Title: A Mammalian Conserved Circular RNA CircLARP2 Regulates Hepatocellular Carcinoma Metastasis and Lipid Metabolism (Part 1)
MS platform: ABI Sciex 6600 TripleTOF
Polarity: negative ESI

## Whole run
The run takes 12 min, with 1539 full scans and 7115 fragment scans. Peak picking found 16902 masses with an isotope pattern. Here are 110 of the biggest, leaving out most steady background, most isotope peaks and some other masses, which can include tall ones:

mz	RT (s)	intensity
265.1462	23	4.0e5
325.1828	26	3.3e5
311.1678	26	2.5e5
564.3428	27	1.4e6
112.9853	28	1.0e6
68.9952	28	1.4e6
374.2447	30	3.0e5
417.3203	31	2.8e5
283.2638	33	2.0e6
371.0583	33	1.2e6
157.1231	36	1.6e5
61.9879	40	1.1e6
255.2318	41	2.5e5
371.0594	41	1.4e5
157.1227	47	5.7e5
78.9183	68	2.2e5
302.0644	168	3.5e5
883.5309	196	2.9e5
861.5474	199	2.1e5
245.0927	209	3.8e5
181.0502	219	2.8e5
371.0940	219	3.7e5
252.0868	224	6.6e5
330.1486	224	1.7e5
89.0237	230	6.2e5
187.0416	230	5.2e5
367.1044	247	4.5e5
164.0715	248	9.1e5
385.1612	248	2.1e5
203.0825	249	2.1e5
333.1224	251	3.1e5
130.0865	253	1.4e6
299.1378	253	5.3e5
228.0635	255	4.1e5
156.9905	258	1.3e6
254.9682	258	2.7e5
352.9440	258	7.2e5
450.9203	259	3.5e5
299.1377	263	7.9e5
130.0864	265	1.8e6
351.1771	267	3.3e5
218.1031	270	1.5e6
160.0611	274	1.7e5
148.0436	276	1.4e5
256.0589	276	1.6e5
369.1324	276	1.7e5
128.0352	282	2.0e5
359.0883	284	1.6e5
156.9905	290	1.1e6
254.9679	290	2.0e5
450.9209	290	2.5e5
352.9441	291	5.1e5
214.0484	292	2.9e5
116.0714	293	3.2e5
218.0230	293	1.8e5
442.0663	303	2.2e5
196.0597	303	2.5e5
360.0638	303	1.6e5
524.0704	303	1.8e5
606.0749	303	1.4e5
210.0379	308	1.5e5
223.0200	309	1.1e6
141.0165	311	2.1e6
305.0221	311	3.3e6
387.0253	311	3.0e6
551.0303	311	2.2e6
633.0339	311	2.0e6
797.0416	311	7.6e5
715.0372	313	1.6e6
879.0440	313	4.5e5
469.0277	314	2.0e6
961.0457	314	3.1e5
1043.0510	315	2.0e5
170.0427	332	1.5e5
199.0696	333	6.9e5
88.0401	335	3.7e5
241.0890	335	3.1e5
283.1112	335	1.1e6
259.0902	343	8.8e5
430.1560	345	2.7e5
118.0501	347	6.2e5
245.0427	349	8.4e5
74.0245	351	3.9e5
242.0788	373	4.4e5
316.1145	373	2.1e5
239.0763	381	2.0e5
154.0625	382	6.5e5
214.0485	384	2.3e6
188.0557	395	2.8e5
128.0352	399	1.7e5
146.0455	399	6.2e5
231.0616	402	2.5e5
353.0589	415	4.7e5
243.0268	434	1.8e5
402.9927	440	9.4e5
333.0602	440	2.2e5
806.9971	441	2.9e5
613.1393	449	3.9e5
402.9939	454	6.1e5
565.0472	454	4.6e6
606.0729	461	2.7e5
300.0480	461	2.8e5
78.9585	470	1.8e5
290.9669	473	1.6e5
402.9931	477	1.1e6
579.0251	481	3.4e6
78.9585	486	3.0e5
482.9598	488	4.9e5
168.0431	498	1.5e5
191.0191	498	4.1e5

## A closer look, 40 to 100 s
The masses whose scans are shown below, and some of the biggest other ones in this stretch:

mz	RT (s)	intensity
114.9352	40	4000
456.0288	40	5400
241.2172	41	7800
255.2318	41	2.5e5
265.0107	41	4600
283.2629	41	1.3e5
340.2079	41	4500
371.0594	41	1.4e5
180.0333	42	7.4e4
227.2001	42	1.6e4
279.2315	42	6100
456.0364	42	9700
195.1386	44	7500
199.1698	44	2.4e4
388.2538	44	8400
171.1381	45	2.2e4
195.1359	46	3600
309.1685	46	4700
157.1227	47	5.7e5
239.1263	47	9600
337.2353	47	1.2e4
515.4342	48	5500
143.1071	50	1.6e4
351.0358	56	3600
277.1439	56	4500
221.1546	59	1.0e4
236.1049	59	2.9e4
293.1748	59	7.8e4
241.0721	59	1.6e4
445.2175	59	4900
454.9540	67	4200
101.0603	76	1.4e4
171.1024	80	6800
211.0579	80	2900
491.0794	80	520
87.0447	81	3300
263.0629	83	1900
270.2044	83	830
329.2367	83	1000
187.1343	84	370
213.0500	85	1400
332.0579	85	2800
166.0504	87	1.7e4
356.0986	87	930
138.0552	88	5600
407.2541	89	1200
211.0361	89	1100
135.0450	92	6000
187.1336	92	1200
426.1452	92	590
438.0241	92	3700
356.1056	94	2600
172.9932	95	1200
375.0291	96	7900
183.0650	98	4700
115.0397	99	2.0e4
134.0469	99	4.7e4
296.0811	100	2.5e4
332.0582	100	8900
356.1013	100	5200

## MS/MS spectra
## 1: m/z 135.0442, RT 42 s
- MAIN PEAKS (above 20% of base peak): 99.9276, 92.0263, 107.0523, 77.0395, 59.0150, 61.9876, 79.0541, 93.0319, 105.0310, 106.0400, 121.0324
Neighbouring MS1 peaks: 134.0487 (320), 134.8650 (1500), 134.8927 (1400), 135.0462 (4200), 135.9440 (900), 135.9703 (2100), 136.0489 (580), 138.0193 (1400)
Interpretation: The ion is C8H7O2-.

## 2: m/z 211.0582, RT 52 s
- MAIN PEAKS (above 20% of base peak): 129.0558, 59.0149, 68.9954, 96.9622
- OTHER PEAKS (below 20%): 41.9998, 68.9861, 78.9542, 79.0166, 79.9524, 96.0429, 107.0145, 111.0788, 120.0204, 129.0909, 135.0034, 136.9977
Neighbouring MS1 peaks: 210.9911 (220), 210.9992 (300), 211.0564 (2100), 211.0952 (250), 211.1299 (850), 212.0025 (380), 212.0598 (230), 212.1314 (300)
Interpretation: Mass differences fit C5H8O4 to 79.0166. By mass alone: 59.0149 C2H3O2-.

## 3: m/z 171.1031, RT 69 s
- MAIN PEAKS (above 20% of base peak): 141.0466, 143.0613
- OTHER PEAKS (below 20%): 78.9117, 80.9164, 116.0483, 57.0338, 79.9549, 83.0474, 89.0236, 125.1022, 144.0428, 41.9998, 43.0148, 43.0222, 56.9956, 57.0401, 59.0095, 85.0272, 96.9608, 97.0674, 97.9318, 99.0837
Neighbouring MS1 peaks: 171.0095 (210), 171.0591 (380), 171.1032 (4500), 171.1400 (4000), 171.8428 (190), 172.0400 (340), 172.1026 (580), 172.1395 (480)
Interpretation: The ion is C9H15O3-. A better scan would help confirm this. Much of the strong signal is not assigned to this ion. The spectrum may be mixed.

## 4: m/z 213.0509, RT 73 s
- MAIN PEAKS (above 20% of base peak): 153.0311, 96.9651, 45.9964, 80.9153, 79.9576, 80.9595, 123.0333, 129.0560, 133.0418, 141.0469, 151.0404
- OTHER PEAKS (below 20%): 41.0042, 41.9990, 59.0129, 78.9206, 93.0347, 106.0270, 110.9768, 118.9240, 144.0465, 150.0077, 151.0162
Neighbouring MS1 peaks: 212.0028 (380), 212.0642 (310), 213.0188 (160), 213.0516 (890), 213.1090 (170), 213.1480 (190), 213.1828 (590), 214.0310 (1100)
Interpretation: Mass differences fit C2H4O2 to 153.0311. By mass alone: 59.0129 C2H3O2-, 41.0042 C2HO-. The spectrum may be mixed.

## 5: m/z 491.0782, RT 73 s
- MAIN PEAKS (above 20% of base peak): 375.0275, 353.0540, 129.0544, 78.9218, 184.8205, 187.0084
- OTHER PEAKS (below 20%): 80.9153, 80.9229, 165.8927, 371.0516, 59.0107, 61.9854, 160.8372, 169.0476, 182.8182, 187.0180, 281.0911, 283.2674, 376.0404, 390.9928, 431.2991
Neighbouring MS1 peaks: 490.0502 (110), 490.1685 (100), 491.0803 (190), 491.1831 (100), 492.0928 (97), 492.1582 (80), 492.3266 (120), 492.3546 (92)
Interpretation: Tentative formulas, best first: C17H19N2O15- 0.09. The spectrum may be mixed.

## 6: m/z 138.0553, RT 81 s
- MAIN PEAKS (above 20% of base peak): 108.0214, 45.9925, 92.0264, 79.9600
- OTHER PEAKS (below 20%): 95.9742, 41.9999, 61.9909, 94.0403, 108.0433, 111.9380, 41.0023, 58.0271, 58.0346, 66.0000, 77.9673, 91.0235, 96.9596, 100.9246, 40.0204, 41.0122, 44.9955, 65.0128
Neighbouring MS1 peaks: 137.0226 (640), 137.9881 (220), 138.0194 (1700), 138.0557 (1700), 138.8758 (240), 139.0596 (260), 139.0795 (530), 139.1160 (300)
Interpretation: The ion is C7H8NO2-.
Annotated peaks:
41.9999 = CNO-
41.0023 = C2HO-

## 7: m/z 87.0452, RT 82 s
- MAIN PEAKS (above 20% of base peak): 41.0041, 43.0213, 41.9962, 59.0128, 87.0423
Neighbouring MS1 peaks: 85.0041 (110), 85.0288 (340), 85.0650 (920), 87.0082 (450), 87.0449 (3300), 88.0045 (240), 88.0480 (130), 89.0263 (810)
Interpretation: The ion is C4H7O2-.
Annotated peaks:
59.0128 = C2H3O2-
41.0041 = C2HO-

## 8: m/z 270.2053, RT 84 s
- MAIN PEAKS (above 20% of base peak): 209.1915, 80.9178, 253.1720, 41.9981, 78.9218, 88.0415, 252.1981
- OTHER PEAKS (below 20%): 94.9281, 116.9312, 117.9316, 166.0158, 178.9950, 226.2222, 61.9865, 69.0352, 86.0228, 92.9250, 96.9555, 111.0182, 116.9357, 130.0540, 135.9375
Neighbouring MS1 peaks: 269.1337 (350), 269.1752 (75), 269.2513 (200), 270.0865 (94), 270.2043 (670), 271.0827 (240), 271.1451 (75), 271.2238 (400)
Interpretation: Best ion formula, uncertain: C15H28NO3-. A better scan would help confirm this.

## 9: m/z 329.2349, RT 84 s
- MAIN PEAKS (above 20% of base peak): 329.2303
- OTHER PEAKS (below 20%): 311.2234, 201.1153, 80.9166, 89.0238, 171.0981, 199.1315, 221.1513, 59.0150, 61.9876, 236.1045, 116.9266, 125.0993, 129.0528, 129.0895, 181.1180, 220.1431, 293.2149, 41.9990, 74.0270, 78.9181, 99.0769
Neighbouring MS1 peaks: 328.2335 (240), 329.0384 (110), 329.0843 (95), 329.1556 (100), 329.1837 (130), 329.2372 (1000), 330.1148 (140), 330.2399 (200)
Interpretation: Mass differences fit H2O to 311.2234, 2 H2O to 293.2149. By mass alone: 89.0238 C3H5O3-, 59.0150 C2H3O2-. Often a marker: 89.0238 (lactate); isomers are possible.

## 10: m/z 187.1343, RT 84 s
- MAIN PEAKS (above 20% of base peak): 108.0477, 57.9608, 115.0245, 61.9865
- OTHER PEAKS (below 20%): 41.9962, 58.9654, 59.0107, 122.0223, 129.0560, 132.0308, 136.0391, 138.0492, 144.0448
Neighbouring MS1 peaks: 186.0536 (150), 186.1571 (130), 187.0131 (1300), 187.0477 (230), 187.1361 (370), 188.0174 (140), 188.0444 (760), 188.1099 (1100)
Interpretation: Best ion formula, uncertain: C10H19O3-. Much of the strong signal is not assigned to this ion. The spectrum may be mixed.

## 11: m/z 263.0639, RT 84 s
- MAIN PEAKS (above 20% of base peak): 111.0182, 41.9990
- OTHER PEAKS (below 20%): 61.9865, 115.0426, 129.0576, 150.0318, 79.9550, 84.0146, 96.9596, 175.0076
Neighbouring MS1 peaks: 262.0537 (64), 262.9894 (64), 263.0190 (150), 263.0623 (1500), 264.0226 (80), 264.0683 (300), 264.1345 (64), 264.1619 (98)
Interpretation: Tentative formulas, best first: C10H10F3N2O3- 0.30.

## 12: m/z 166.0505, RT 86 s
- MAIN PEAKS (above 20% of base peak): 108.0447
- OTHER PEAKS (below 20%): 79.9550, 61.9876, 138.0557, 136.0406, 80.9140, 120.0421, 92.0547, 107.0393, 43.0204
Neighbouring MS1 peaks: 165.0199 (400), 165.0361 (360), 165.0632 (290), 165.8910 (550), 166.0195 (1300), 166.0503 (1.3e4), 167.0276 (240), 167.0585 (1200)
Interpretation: [M-H]- of C8H9NO3. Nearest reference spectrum Pyridoxal, Cc1ncc(CO)c(C=O)c1O; the fit is partial, so an isomer is as likely.
Annotated peaks:
138.0557 = C7H8NO2-
136.0406 = C7H6NO2-
108.0447 = C6H6NO-

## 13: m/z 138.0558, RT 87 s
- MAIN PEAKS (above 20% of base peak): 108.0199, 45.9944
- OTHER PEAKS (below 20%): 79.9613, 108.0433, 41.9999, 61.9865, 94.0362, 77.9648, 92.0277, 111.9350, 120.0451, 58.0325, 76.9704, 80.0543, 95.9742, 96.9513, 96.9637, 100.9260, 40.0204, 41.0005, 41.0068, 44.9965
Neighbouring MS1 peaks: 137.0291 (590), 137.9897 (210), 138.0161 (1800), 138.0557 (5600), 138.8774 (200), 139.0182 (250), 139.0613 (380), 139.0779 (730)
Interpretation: The ion is C7H8NO2-. May be an in-source fragment. Much of the strong signal is not assigned to this ion.

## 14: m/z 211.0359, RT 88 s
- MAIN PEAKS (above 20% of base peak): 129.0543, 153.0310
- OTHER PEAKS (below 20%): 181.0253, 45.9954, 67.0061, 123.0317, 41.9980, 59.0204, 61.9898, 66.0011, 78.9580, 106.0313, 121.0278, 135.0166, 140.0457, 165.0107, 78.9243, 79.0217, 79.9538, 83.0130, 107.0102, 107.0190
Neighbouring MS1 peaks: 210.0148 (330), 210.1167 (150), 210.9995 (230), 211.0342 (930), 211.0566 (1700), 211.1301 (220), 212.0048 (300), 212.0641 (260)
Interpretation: Not annotated. The spectrum may be mixed.

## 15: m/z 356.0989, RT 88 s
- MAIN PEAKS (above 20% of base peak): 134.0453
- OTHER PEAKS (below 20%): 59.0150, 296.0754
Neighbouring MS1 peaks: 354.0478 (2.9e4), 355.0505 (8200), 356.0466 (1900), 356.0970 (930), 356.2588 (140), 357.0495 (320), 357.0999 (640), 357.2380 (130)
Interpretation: By mass alone: 59.0150 C2H3O2-. The spectrum may be mixed.

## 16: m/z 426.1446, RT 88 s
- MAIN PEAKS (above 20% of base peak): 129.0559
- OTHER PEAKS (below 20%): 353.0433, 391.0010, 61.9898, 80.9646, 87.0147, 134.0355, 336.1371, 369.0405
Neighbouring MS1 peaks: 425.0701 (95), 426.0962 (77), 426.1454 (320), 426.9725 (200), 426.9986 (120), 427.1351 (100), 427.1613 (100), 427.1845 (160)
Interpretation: No annotation. The spectrum may be mixed.

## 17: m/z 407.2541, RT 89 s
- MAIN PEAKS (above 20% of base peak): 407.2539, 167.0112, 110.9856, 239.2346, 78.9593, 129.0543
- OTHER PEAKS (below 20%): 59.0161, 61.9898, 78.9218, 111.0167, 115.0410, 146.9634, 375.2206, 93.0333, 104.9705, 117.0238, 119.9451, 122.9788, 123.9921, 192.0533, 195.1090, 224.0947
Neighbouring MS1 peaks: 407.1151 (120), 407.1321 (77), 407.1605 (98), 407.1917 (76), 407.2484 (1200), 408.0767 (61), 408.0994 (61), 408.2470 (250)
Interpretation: Best ion formula, uncertain: C20H40O6P-. A better scan would help confirm this.
Annotated peaks:
407.2539 = C20H40O6P- precursor
167.0112 = C4H8O5P-
115.0410 = C5H7O3-
110.9856 = CH4O4P-
93.0333 = C6H5O-
78.9593 = O3P-

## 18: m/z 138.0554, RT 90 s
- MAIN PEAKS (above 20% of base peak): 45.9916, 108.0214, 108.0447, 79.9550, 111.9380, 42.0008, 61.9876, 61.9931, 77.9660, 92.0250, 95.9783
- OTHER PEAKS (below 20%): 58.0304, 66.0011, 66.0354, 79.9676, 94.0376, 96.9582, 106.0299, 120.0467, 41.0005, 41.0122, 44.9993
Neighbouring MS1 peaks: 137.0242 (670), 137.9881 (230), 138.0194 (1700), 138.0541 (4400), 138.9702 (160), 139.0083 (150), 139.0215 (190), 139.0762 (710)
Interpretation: The ion is C7H8NO2-. Much of the strong signal is not assigned to this ion.

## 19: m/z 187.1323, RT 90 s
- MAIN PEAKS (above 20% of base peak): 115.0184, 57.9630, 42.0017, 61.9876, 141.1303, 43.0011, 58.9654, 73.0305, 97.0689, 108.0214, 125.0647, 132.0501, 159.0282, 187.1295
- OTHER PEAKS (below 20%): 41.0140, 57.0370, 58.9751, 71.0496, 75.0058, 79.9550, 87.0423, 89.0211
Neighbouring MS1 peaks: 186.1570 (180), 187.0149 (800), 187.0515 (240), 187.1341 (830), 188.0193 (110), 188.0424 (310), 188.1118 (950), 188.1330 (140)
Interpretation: The ion is C10H19O3-. A better scan would help confirm this. Much of the strong signal is not assigned to this ion. The spectrum may be mixed.

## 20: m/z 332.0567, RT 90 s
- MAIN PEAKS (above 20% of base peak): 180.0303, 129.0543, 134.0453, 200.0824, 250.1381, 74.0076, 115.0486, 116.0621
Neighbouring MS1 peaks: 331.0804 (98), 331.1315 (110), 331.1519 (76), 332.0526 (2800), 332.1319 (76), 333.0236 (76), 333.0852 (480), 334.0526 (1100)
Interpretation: Best ion formula, uncertain: C11H15ClN5O3S-. Another ion of the same compound would help confirm this.
Annotated peaks:
74.0076 = C2H4NS-

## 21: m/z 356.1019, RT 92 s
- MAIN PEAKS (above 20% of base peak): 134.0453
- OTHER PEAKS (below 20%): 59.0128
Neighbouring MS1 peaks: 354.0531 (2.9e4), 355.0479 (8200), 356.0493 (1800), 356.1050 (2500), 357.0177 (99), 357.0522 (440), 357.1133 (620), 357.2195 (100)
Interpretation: [M+CH3COO]- of C11H15N5O3S, probably 5'-methylthioadenosine, CSCC1OC(n2cnc3c(N)ncnc32)C(O)C1O. The spectrum may be mixed.
Annotated peaks:
134.0453 = C4H8NO4-
59.0128 = C2H3O2-
Possible structures for C11H15N5O3S [M+CH3COO]- (probability):
81% 5'-methylthioadenosine, CSCC1OC(n2cnc3c(N)ncnc32)C(O)C1O
19% something else

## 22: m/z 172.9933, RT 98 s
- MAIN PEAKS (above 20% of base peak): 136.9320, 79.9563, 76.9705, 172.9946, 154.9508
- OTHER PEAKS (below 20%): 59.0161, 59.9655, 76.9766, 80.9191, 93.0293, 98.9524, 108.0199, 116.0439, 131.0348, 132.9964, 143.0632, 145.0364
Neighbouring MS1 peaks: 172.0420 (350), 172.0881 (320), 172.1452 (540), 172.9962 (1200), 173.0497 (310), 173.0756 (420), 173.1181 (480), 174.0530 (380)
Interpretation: Best ion formula, uncertain: C3H7O6S-. What was isolated is the M+2 isotope of that ion. The spectrum may be mixed.

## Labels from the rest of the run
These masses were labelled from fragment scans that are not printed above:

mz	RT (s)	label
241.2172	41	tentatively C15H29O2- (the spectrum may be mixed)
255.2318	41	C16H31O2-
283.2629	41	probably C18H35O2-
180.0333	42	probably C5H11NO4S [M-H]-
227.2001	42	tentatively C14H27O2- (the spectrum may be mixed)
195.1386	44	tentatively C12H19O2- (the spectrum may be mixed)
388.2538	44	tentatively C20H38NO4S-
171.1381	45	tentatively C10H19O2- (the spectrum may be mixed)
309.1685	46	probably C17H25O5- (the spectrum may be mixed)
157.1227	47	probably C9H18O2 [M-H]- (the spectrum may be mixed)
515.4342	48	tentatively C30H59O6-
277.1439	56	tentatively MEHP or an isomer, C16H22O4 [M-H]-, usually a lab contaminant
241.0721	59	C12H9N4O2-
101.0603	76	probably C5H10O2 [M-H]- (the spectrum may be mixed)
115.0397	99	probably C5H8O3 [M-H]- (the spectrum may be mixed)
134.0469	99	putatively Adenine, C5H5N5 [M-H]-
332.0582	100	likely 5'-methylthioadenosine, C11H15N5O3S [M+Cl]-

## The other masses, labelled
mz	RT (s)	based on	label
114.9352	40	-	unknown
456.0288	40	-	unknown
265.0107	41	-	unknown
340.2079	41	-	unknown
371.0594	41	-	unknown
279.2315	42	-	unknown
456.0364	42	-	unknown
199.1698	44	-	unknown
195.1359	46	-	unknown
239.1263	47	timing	probably [M-H+CH3COONa]- of the molecule that gives 157.1227 (C9H18O2)
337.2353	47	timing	probably [2M+Na-2H]- of the molecule that gives 157.1227 (C9H18O2)
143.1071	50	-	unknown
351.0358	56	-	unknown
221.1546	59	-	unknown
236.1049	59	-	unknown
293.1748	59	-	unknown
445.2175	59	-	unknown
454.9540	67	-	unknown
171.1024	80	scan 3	probably C9H15O3- (the spectrum may be mixed)
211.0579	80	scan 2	unknown
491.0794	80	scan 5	unknown
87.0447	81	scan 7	C4H7O2-
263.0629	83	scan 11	unknown
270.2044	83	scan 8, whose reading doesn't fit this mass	unknown
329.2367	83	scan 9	unknown
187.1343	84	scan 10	tentatively C10H19O3- (the spectrum may be mixed)
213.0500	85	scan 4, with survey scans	probably an isotope peak of 211.0559
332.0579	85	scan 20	tentatively C11H15ClN5O3S-
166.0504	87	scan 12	tentatively Pyridoxal or an isomer, C8H9NO3 [M-H]-
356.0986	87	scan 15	unknown
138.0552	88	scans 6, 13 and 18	C7H8NO2-
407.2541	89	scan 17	tentatively C20H40O6P-
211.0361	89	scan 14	unknown
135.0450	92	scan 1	probably C8H7O2-
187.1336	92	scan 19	probably C10H19O3- (the spectrum may be mixed)
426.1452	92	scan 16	unknown
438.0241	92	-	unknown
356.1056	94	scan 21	likely 5'-methylthioadenosine, C11H15N5O3S [M+CH3COO]- (the spectrum may be mixed)
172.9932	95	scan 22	perhaps an isotope peak of C3H7O6S-
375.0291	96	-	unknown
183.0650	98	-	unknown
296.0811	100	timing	probably [M-H]- of the molecule that gives 332.0582 (likely 5'-methylthioadenosine)
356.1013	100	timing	probably [M+CH3COO]- of the molecule that gives 332.0582 (likely 5'-methylthioadenosine)

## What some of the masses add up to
- At 47 s, 3 masses probably come from one molecule, C9H18O2: 157.1227 [M-H]-, 239.1263 [M-H+CH3COONa]- and 337.2353 [2M+Na-2H]-.
- At 100 s, 3 masses probably come from one molecule, likely 5'-methylthioadenosine (C11H15N5O3S): 332.0582 [M+Cl]-, 296.0811 [M-H]- and 356.1013 [M+CH3COO]-.